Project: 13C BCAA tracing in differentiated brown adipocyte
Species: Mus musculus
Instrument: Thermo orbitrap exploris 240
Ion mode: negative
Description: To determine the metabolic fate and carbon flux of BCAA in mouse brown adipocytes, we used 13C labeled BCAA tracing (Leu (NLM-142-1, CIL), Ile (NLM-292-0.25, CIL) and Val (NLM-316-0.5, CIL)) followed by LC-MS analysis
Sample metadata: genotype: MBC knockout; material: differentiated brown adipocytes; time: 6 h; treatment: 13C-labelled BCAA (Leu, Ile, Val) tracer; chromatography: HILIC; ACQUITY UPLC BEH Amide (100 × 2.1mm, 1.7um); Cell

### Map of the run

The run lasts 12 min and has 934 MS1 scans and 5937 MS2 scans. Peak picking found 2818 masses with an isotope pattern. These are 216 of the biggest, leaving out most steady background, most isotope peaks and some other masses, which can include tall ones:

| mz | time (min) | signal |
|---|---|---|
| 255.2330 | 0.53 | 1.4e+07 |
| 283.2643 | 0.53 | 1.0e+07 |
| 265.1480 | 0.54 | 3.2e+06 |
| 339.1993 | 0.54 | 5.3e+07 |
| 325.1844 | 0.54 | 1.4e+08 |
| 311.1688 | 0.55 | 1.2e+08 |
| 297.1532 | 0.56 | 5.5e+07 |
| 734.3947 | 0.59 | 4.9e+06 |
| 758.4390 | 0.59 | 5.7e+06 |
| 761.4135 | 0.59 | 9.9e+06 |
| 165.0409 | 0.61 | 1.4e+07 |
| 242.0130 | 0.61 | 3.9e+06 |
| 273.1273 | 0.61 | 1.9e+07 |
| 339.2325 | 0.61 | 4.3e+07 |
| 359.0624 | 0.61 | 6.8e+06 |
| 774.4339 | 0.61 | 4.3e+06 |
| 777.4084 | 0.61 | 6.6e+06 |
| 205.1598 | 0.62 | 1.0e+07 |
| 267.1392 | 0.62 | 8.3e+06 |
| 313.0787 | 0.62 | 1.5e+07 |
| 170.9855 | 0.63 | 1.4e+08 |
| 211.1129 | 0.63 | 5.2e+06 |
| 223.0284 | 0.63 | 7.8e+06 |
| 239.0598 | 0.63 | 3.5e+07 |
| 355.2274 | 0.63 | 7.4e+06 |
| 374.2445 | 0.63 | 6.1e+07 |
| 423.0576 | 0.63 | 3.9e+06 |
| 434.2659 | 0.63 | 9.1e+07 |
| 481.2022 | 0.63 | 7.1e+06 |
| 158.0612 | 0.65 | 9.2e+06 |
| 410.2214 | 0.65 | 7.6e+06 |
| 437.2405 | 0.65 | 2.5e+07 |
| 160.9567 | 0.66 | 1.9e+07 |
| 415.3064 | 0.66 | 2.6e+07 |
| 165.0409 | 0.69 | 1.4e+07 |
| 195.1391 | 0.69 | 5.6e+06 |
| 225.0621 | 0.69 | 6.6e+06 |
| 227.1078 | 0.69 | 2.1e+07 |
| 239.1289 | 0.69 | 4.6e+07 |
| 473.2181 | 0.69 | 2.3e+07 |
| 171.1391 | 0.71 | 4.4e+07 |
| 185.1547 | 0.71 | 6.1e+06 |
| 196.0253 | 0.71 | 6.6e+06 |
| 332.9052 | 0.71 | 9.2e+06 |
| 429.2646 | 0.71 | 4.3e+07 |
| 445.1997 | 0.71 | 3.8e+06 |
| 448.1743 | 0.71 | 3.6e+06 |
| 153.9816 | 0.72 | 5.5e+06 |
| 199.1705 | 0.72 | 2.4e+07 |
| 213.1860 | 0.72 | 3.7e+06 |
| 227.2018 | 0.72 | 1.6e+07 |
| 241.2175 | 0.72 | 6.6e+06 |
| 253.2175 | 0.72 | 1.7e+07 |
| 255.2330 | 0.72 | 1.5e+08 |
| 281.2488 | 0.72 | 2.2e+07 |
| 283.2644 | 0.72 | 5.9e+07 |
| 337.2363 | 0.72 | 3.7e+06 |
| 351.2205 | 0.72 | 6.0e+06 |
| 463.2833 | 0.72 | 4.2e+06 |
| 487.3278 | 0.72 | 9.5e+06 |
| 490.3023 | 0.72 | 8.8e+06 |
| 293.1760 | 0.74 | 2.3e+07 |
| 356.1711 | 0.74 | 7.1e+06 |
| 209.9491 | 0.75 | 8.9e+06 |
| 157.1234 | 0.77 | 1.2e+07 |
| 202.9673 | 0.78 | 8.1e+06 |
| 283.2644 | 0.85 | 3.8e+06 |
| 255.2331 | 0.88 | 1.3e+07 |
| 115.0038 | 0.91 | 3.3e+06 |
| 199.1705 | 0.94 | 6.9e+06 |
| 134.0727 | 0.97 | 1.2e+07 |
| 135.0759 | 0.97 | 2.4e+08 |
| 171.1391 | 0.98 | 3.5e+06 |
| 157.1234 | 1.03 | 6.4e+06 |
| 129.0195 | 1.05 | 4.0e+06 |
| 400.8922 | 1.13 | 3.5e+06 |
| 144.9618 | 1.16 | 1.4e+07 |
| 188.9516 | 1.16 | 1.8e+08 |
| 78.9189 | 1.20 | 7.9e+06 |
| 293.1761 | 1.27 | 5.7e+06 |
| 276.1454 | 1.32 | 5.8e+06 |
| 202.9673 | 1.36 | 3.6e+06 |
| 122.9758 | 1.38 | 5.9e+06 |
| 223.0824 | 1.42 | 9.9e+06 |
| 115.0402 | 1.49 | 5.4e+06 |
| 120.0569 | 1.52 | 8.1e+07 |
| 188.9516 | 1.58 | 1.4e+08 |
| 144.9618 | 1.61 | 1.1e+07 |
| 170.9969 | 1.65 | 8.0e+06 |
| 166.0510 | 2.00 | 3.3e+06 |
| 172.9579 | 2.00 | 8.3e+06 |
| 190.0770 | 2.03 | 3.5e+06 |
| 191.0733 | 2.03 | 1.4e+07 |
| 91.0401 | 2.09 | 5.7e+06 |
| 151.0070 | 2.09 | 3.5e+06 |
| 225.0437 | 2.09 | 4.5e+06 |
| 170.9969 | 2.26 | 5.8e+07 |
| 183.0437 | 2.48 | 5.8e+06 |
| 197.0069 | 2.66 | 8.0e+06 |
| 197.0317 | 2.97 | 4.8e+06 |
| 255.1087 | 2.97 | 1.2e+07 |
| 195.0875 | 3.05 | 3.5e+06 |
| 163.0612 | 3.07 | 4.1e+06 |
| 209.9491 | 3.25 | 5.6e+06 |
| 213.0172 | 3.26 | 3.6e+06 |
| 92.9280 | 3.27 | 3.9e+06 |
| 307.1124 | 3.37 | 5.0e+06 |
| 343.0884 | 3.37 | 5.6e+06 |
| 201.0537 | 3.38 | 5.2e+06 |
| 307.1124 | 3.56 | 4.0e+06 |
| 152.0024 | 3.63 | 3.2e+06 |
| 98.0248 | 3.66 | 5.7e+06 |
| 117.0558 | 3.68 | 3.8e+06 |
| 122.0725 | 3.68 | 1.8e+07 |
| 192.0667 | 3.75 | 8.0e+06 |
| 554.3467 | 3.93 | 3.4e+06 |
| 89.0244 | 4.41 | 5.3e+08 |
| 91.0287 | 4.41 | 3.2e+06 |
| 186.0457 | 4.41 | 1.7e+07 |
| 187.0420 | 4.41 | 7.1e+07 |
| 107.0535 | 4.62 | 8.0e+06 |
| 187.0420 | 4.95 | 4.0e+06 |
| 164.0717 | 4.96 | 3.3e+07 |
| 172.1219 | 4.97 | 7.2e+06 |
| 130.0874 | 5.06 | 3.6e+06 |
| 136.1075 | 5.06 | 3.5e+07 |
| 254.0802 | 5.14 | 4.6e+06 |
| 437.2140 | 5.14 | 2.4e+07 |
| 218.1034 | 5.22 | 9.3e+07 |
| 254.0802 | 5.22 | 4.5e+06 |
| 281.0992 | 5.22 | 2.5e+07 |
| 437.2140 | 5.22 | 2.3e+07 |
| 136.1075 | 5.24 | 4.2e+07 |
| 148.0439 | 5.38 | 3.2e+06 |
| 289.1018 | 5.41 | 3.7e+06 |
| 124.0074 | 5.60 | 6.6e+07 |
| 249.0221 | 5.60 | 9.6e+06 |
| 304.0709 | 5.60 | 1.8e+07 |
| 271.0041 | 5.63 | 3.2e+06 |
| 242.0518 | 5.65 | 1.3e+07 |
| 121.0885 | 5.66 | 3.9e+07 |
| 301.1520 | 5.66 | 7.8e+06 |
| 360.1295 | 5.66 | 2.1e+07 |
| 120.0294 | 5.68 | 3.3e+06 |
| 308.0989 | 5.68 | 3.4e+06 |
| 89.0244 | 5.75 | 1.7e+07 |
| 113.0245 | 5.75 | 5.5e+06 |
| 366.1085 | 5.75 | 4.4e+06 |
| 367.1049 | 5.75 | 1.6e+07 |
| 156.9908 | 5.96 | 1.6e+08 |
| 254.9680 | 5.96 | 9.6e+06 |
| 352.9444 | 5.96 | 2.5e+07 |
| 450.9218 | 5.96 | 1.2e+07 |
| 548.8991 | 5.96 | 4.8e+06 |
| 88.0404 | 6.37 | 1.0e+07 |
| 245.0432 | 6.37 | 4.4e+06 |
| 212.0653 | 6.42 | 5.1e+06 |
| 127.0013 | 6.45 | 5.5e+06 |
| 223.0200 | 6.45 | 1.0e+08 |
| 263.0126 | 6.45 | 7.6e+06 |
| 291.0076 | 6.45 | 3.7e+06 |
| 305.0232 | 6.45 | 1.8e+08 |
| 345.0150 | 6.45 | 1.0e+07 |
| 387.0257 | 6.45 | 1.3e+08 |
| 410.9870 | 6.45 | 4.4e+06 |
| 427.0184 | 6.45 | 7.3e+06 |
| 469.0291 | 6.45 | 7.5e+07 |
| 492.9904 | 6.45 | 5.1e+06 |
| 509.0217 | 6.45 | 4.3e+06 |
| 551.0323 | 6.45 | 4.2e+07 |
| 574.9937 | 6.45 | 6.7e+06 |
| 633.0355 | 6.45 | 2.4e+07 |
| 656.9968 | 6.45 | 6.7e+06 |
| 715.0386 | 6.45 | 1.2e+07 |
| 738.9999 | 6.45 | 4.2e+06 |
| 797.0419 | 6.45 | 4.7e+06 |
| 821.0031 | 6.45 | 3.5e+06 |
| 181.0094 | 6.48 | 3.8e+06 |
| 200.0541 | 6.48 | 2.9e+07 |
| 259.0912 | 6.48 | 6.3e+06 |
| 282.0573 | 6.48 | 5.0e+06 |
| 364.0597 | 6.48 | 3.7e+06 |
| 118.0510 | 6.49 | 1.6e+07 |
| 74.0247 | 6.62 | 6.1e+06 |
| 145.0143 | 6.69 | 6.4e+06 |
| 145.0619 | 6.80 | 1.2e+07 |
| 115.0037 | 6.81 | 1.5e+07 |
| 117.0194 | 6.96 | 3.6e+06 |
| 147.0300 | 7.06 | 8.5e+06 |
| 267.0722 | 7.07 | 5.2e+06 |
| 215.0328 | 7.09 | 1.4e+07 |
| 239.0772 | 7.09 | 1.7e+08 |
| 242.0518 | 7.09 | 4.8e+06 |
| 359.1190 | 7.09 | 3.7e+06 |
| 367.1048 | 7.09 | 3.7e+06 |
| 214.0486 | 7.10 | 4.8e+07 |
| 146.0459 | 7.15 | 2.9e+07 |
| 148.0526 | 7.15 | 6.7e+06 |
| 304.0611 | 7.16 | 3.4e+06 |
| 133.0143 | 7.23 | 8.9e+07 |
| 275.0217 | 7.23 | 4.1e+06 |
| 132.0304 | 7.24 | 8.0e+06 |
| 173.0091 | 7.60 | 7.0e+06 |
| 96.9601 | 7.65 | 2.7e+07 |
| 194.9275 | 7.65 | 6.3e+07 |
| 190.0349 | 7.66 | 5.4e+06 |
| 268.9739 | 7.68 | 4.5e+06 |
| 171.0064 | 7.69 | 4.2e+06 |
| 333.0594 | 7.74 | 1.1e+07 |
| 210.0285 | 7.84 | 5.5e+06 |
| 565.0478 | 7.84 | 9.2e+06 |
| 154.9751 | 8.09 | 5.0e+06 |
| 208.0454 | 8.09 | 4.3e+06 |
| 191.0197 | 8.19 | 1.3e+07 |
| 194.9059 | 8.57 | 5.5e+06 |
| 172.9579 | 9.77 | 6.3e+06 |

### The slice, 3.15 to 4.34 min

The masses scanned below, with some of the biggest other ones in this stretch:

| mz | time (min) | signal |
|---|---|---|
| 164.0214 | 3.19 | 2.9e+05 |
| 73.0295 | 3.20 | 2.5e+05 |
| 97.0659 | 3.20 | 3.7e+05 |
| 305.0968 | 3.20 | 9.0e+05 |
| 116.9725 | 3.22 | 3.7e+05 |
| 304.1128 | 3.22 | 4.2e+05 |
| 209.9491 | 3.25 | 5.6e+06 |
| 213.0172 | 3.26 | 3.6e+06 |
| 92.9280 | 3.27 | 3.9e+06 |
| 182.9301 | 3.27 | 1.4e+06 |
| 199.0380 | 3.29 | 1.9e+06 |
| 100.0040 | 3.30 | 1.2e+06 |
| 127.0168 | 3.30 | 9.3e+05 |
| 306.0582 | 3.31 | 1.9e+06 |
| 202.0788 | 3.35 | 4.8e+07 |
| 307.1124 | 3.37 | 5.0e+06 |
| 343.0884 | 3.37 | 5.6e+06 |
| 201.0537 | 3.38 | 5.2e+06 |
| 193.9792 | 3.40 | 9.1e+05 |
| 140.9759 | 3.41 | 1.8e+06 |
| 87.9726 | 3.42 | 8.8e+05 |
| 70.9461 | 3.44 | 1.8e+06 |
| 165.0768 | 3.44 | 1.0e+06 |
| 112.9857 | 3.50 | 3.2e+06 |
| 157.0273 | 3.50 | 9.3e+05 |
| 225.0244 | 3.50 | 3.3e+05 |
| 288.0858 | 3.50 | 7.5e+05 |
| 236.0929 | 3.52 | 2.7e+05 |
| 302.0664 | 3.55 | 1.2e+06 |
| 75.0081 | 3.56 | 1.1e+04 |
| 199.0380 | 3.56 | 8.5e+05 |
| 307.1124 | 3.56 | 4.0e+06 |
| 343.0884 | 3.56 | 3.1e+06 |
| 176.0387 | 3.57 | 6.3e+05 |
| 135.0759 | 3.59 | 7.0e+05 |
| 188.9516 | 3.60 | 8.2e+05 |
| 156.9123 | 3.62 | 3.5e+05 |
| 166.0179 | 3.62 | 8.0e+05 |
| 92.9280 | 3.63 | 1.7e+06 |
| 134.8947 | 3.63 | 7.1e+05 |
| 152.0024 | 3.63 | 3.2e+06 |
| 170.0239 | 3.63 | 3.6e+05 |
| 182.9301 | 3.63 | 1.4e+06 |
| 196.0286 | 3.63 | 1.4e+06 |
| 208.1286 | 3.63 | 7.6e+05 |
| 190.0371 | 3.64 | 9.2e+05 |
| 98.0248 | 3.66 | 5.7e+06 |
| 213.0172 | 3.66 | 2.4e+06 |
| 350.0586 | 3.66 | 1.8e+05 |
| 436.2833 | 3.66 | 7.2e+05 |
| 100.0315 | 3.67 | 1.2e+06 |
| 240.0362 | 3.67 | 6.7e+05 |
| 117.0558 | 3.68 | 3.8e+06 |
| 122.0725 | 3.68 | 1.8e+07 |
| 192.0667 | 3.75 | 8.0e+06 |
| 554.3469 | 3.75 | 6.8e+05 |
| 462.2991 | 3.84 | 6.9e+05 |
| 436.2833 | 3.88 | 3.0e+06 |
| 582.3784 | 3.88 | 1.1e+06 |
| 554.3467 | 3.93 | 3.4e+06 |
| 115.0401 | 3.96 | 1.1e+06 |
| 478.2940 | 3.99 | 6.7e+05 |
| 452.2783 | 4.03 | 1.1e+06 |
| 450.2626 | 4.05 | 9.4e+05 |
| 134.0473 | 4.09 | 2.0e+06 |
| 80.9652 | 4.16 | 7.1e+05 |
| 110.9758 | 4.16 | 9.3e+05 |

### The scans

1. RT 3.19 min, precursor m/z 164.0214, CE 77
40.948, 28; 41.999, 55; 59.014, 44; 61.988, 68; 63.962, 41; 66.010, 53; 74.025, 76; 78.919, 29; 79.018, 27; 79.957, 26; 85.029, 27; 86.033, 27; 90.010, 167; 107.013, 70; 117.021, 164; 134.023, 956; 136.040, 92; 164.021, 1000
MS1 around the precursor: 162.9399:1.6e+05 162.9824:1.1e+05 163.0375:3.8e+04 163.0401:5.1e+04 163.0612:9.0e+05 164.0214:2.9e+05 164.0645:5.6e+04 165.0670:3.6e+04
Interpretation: Ion formula C5H2N5O2-; adduct and structure open.

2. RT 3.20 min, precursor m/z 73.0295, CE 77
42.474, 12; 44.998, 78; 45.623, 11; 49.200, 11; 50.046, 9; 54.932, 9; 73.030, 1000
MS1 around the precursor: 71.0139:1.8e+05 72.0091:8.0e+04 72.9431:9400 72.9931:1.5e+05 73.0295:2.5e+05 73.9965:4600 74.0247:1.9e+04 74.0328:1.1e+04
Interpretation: Ion formula C3H5O2-; adduct and structure open.
Structure candidates for C3H6O2 [M-H]-, most likely first: 0.15 propionate, CCC(=O)O; 0.85 other
Peak assignments: 44.998 = CHO2-; 73.030 = C3H5O2- (precursor)

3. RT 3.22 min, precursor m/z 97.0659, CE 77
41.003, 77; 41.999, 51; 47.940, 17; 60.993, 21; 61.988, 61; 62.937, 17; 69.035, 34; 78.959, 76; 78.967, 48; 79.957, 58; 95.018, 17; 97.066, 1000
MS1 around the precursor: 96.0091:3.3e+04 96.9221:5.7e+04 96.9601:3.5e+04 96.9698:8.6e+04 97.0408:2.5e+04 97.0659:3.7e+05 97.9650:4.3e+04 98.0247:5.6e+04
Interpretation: Ion formula probably C6H9O-.

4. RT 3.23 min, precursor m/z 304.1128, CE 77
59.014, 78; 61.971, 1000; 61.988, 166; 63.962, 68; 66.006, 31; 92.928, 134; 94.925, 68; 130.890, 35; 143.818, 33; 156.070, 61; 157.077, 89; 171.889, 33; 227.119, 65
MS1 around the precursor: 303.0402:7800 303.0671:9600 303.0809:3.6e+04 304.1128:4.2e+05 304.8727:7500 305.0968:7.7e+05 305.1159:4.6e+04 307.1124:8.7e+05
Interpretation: Ion formula probably C15H18N3O2S-.
Peak assignments: 59.014 = C2H3O2-; 157.077 = C10H9N2-; 227.119 = C14H15N2O-

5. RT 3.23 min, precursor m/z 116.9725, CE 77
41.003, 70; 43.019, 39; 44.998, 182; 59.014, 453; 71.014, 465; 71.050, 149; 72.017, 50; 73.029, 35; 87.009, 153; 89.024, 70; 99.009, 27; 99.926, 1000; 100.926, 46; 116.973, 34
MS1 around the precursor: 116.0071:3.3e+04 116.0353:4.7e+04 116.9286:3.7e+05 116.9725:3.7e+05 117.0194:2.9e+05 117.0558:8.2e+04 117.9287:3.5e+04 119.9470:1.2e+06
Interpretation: Unknown. The spectrum may be mixed.

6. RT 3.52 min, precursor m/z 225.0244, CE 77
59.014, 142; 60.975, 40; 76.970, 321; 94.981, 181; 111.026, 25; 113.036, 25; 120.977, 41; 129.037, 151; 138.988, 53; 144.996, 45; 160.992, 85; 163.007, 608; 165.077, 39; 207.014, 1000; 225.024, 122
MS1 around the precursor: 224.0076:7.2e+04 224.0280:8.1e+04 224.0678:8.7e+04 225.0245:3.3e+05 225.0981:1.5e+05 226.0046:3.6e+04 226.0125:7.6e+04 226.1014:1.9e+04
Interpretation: Mass differences fit H2O to 207.014. Low-mass fragments fit 59.014 C2H3O2-.

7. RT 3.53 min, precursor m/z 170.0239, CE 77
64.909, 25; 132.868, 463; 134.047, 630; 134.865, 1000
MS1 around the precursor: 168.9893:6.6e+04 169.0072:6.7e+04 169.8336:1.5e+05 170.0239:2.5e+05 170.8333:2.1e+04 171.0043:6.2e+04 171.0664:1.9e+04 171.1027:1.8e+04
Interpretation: Likely formula C5H5N5 ([M+Cl]-, ion C5H5ClN5-). Much of the strong signal is not assigned to this ion.

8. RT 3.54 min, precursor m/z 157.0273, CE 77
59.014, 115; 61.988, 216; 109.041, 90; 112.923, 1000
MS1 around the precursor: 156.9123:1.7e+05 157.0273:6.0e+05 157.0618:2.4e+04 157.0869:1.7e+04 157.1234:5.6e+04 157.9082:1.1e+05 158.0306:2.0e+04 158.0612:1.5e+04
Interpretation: Reads as inorganic or metal-containing ion. A better scan would help confirm this.

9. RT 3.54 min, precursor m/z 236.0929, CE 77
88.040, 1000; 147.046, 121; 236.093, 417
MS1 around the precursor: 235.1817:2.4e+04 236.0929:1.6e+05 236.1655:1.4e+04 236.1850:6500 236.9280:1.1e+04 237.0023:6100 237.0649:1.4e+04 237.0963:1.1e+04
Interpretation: Likely formula C12H15NO4 ([M-H]-, ion C12H14NO4-).
Structure candidates for C12H15NO4 [M-H]-, most likely first: 0.13 1-carboxyethylphenylalanine, CC(NC(Cc1ccccc1)C(=O)O)C(=O)O; 0.04 2-[(2-methoxyacetyl)amino]-3-phenylpropanoic acid, COCC(=O)NC(Cc1ccccc1)C(=O)O; 0.83 other
Peak assignments: 88.040 = C3H6NO2-; 147.046 = C9H7O2-; 236.093 = C12H14NO4- (precursor)

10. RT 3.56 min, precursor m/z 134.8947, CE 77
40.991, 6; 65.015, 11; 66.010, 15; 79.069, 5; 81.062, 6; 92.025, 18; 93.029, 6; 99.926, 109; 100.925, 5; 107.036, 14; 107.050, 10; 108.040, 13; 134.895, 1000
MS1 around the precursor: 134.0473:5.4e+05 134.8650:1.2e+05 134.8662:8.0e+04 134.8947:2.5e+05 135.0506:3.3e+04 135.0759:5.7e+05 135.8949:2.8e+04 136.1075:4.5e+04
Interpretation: No confident match or formula. The spectrum may be mixed.

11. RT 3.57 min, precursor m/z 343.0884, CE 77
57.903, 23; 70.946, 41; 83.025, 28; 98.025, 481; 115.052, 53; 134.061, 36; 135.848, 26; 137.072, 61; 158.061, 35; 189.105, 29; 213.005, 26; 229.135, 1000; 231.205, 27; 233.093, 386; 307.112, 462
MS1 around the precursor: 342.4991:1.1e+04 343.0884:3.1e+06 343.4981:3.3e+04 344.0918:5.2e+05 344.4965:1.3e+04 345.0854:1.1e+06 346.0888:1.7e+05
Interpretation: [M+Cl]- of C15H20N2O3S, probably benzylpenilloic acid, CC1(C)SC(CNC(=O)Cc2ccccc2)NC1C(=O)O. Another ion of the same compound would help confirm this.
Peak assignments: 98.025 = C4H4NO2-; 115.052 = C4H7N2O2-; 137.072 = C7H9N2O-; 229.135 = C14H17N2O-; 233.093 = C12H13N2O3-; 307.112 = C15H19N2O3S-

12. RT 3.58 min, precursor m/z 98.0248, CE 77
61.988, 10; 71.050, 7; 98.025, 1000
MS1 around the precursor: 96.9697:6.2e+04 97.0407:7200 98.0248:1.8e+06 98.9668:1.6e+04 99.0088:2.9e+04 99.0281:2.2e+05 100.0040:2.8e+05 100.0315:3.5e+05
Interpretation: Ion formula C4H4NO2-; adduct and structure open. A better scan would help confirm this.

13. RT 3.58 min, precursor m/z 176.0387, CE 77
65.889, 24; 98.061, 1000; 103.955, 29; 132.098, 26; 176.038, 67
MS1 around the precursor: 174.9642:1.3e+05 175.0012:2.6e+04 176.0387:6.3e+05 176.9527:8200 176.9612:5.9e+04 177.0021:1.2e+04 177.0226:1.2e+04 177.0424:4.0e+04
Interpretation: Likely formula C6H11NO3S ([M-H]-, ion C6H10NO3S-).
Peak assignments: 98.061 = C5H8NO-; 176.038 = C6H10NO3S- (precursor)

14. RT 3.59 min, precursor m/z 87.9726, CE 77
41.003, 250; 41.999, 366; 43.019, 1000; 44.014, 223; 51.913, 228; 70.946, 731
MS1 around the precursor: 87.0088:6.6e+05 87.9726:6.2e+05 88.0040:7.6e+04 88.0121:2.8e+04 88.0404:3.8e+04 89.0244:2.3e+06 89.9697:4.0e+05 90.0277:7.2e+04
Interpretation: Reads as inorganic or metal-containing ion. A better scan would help confirm this.

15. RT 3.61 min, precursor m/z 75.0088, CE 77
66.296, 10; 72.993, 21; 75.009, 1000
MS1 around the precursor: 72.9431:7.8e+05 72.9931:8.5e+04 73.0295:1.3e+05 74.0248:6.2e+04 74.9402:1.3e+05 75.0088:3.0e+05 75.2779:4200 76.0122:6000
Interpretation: Ion formula C2H3O3-; adduct and structure open. A better scan would help confirm this.

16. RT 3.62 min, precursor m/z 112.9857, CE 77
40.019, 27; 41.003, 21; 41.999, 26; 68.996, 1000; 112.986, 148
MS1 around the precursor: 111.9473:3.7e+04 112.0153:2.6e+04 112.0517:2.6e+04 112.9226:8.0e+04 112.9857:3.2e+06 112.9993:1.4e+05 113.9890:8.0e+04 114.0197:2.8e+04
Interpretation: [M-H]- of C2HF3O2, probably Trifluoroacetic acid, O=C(O)C(F)(F)F.
Structure candidates for C2HF3O2 [M-H]-, most likely first: 0.82 Trifluoroacetic acid, O=C(O)C(F)(F)F; 0.18 other
Peak assignments: 68.996 = CF3-; 112.986 = C2F3O2- (precursor)

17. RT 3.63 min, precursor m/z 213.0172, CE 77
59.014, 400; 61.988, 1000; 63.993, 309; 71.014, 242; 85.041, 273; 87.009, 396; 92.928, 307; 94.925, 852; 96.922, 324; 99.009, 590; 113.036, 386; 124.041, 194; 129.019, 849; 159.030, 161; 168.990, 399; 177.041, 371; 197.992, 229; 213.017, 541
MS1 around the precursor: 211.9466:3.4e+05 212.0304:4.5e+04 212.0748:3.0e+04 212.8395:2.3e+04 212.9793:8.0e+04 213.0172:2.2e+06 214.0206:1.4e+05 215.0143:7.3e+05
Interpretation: Ion formula C6H10ClO6-; adduct and structure open.

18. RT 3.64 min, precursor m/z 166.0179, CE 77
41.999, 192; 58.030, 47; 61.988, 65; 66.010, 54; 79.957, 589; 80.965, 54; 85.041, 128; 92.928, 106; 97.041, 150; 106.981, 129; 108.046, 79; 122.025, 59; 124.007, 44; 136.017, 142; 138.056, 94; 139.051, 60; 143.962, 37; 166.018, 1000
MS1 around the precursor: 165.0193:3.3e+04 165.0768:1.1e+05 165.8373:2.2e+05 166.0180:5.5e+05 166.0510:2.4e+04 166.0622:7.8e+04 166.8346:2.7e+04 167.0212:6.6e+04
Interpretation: Ion formula C4H8NO4S-; adduct and structure open.
Peak assignments: 41.999 = CNO-; 58.030 = C2H4NO-; 80.965 = HO3S-; 106.981 = C2H3O3S-; 124.007 = C2H6NO3S-; 166.018 = C4H8NO4S- (precursor)

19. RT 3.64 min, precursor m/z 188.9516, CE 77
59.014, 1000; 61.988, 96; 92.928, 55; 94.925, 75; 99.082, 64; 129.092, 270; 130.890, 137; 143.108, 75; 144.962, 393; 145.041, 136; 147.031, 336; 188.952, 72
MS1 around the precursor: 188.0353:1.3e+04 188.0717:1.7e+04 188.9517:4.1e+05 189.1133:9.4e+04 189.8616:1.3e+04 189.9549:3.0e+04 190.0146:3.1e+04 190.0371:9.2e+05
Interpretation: Likely formula C7H4Cl2O2 ([M-H]-, ion C7H3Cl2O2-).

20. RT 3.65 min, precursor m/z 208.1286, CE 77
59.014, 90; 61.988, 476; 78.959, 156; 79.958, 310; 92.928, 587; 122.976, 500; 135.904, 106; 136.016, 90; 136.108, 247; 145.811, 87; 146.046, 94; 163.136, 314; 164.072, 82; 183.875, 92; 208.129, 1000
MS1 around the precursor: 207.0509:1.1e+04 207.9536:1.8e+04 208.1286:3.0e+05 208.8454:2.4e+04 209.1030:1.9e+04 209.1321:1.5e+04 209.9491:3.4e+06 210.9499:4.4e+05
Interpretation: Low-mass fragments fit 59.014 C2H3O2-.

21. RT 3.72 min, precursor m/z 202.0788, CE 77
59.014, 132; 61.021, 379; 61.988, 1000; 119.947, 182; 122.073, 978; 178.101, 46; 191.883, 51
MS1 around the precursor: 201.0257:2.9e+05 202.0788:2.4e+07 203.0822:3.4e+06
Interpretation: Low-mass fragments fit 122.073 C6H8N3-.

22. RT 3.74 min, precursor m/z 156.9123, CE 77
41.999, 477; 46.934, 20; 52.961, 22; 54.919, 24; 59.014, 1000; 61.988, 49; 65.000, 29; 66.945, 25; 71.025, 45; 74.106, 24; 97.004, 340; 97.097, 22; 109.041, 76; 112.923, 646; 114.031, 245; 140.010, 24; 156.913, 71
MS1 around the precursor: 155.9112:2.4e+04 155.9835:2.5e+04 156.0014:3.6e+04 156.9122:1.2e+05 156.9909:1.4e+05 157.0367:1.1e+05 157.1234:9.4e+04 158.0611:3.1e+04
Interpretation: Mass differences fit CO2 to 112.923. The spectrum may be mixed.

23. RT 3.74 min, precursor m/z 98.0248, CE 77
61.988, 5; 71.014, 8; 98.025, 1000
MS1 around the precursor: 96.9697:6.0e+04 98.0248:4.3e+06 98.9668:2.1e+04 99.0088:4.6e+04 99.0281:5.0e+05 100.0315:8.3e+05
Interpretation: Ion formula C4H4NO2-; adduct and structure open.
Peak assignments: 71.014 = C3H3O2-; 98.025 = C4H4NO2- (precursor)

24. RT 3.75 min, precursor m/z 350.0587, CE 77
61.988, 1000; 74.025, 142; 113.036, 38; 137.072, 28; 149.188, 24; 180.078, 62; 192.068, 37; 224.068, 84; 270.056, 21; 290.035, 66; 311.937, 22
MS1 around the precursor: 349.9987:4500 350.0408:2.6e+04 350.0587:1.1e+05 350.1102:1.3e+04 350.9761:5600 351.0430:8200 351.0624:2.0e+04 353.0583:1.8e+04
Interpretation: Low-mass fragments fit 74.025 C2H4NO2-.

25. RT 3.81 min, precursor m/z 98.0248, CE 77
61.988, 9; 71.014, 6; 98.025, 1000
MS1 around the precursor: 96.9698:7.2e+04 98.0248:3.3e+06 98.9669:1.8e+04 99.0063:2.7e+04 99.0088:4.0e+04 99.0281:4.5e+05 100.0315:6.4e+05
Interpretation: Ion formula C4H4NO2-; adduct and structure open.

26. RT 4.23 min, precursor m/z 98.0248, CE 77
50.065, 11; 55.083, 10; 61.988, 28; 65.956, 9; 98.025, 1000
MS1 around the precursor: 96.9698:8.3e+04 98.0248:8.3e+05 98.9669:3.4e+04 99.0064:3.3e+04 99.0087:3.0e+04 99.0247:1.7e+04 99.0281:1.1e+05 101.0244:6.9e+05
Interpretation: Ion formula probably C4H4NO2-.

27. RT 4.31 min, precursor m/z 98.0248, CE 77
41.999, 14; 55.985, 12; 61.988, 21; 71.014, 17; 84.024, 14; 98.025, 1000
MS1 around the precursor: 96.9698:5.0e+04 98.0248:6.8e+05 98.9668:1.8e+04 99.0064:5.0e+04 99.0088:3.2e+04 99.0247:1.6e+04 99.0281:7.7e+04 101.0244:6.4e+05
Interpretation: Ion formula C4H4NO2-; adduct and structure open.

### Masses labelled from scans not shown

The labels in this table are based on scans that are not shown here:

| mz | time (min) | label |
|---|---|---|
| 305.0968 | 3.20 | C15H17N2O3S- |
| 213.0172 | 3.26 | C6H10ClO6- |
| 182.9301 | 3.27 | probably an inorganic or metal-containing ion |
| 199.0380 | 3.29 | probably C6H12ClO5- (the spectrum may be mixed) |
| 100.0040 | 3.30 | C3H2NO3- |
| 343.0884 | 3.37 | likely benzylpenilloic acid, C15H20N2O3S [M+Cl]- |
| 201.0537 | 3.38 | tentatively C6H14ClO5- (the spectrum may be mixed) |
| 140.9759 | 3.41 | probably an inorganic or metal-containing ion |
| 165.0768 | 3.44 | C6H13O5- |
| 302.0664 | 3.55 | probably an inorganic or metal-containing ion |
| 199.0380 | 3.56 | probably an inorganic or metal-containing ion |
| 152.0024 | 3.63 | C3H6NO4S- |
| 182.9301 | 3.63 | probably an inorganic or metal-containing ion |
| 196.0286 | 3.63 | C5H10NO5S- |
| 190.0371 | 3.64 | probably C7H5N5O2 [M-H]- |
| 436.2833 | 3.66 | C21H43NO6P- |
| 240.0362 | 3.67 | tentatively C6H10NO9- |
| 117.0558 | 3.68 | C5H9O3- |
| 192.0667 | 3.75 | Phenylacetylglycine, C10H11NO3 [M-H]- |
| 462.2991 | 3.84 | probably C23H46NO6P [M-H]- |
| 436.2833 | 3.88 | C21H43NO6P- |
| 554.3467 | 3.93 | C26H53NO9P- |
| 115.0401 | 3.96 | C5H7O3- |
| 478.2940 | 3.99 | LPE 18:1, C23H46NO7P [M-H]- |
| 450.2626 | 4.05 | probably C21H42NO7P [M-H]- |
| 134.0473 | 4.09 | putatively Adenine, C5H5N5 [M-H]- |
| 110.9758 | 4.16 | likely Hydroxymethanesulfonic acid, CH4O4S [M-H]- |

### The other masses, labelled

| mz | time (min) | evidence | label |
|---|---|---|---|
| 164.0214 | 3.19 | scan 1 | probably C5H2N5O2- |
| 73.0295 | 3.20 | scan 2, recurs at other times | C3H5O2- (perhaps background, or a peak's tail) |
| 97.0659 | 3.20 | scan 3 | tentatively C6H9O- |
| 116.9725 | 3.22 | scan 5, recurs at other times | no label (perhaps background, or a peak's tail) |
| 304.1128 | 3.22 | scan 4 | tentatively C15H18N3O2S- |
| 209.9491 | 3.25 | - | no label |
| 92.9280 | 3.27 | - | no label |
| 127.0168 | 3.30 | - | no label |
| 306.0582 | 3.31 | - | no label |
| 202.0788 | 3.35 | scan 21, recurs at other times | no label (perhaps background, or a peak's tail) |
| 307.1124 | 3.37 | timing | probably [M-H]- of the molecule that gives 343.0884 (likely benzylpenilloic acid) |
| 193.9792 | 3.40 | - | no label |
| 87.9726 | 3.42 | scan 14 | probably an inorganic or metal-containing ion |
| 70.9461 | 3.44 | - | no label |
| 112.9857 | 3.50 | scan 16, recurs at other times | likely Trifluoroacetic acid, C2HF3O2 [M-H]-, usually a lab contaminant (perhaps background, or a peak's tail) |
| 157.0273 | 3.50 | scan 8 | probably an inorganic or metal-containing ion |
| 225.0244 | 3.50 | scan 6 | no label |
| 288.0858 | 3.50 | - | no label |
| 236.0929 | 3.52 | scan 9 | probably C12H15NO4 [M-H]- |
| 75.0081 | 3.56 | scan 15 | probably C2H3O3- |
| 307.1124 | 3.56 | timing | probably [M-H]- of the molecule that gives 343.0884 (likely benzylpenilloic acid) |
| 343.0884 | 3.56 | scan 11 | likely benzylpenilloic acid, C15H20N2O3S [M+Cl]- |
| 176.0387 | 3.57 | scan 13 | probably C6H11NO3S [M-H]- |
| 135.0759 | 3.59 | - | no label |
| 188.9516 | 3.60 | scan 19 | probably C7H4Cl2O2 [M-H]- |
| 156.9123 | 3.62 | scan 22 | no label |
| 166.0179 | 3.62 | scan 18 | C4H8NO4S- |
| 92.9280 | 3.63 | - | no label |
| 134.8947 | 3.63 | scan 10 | no label |
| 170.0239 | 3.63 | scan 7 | probably C5H5N5 [M+Cl]- (the spectrum may be mixed) |
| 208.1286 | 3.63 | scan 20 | no label |
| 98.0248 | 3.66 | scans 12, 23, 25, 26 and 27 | probably C4H4NO2- |
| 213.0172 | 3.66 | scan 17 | probably C6H10ClO6- |
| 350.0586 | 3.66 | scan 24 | no label |
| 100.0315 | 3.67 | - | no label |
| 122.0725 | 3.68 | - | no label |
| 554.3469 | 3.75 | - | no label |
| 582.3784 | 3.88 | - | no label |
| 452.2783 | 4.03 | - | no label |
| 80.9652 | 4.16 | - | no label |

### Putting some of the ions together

- At 3.37 min, 2 masses probably come from one molecule, likely benzylpenilloic acid (C15H20N2O3S): 343.0884 [M+Cl]- and 307.1124 [M-H]-.
- At 3.56 min, 2 masses probably come from one molecule, likely benzylpenilloic acid (C15H20N2O3S): 343.0884 [M+Cl]- and 307.1124 [M-H]-.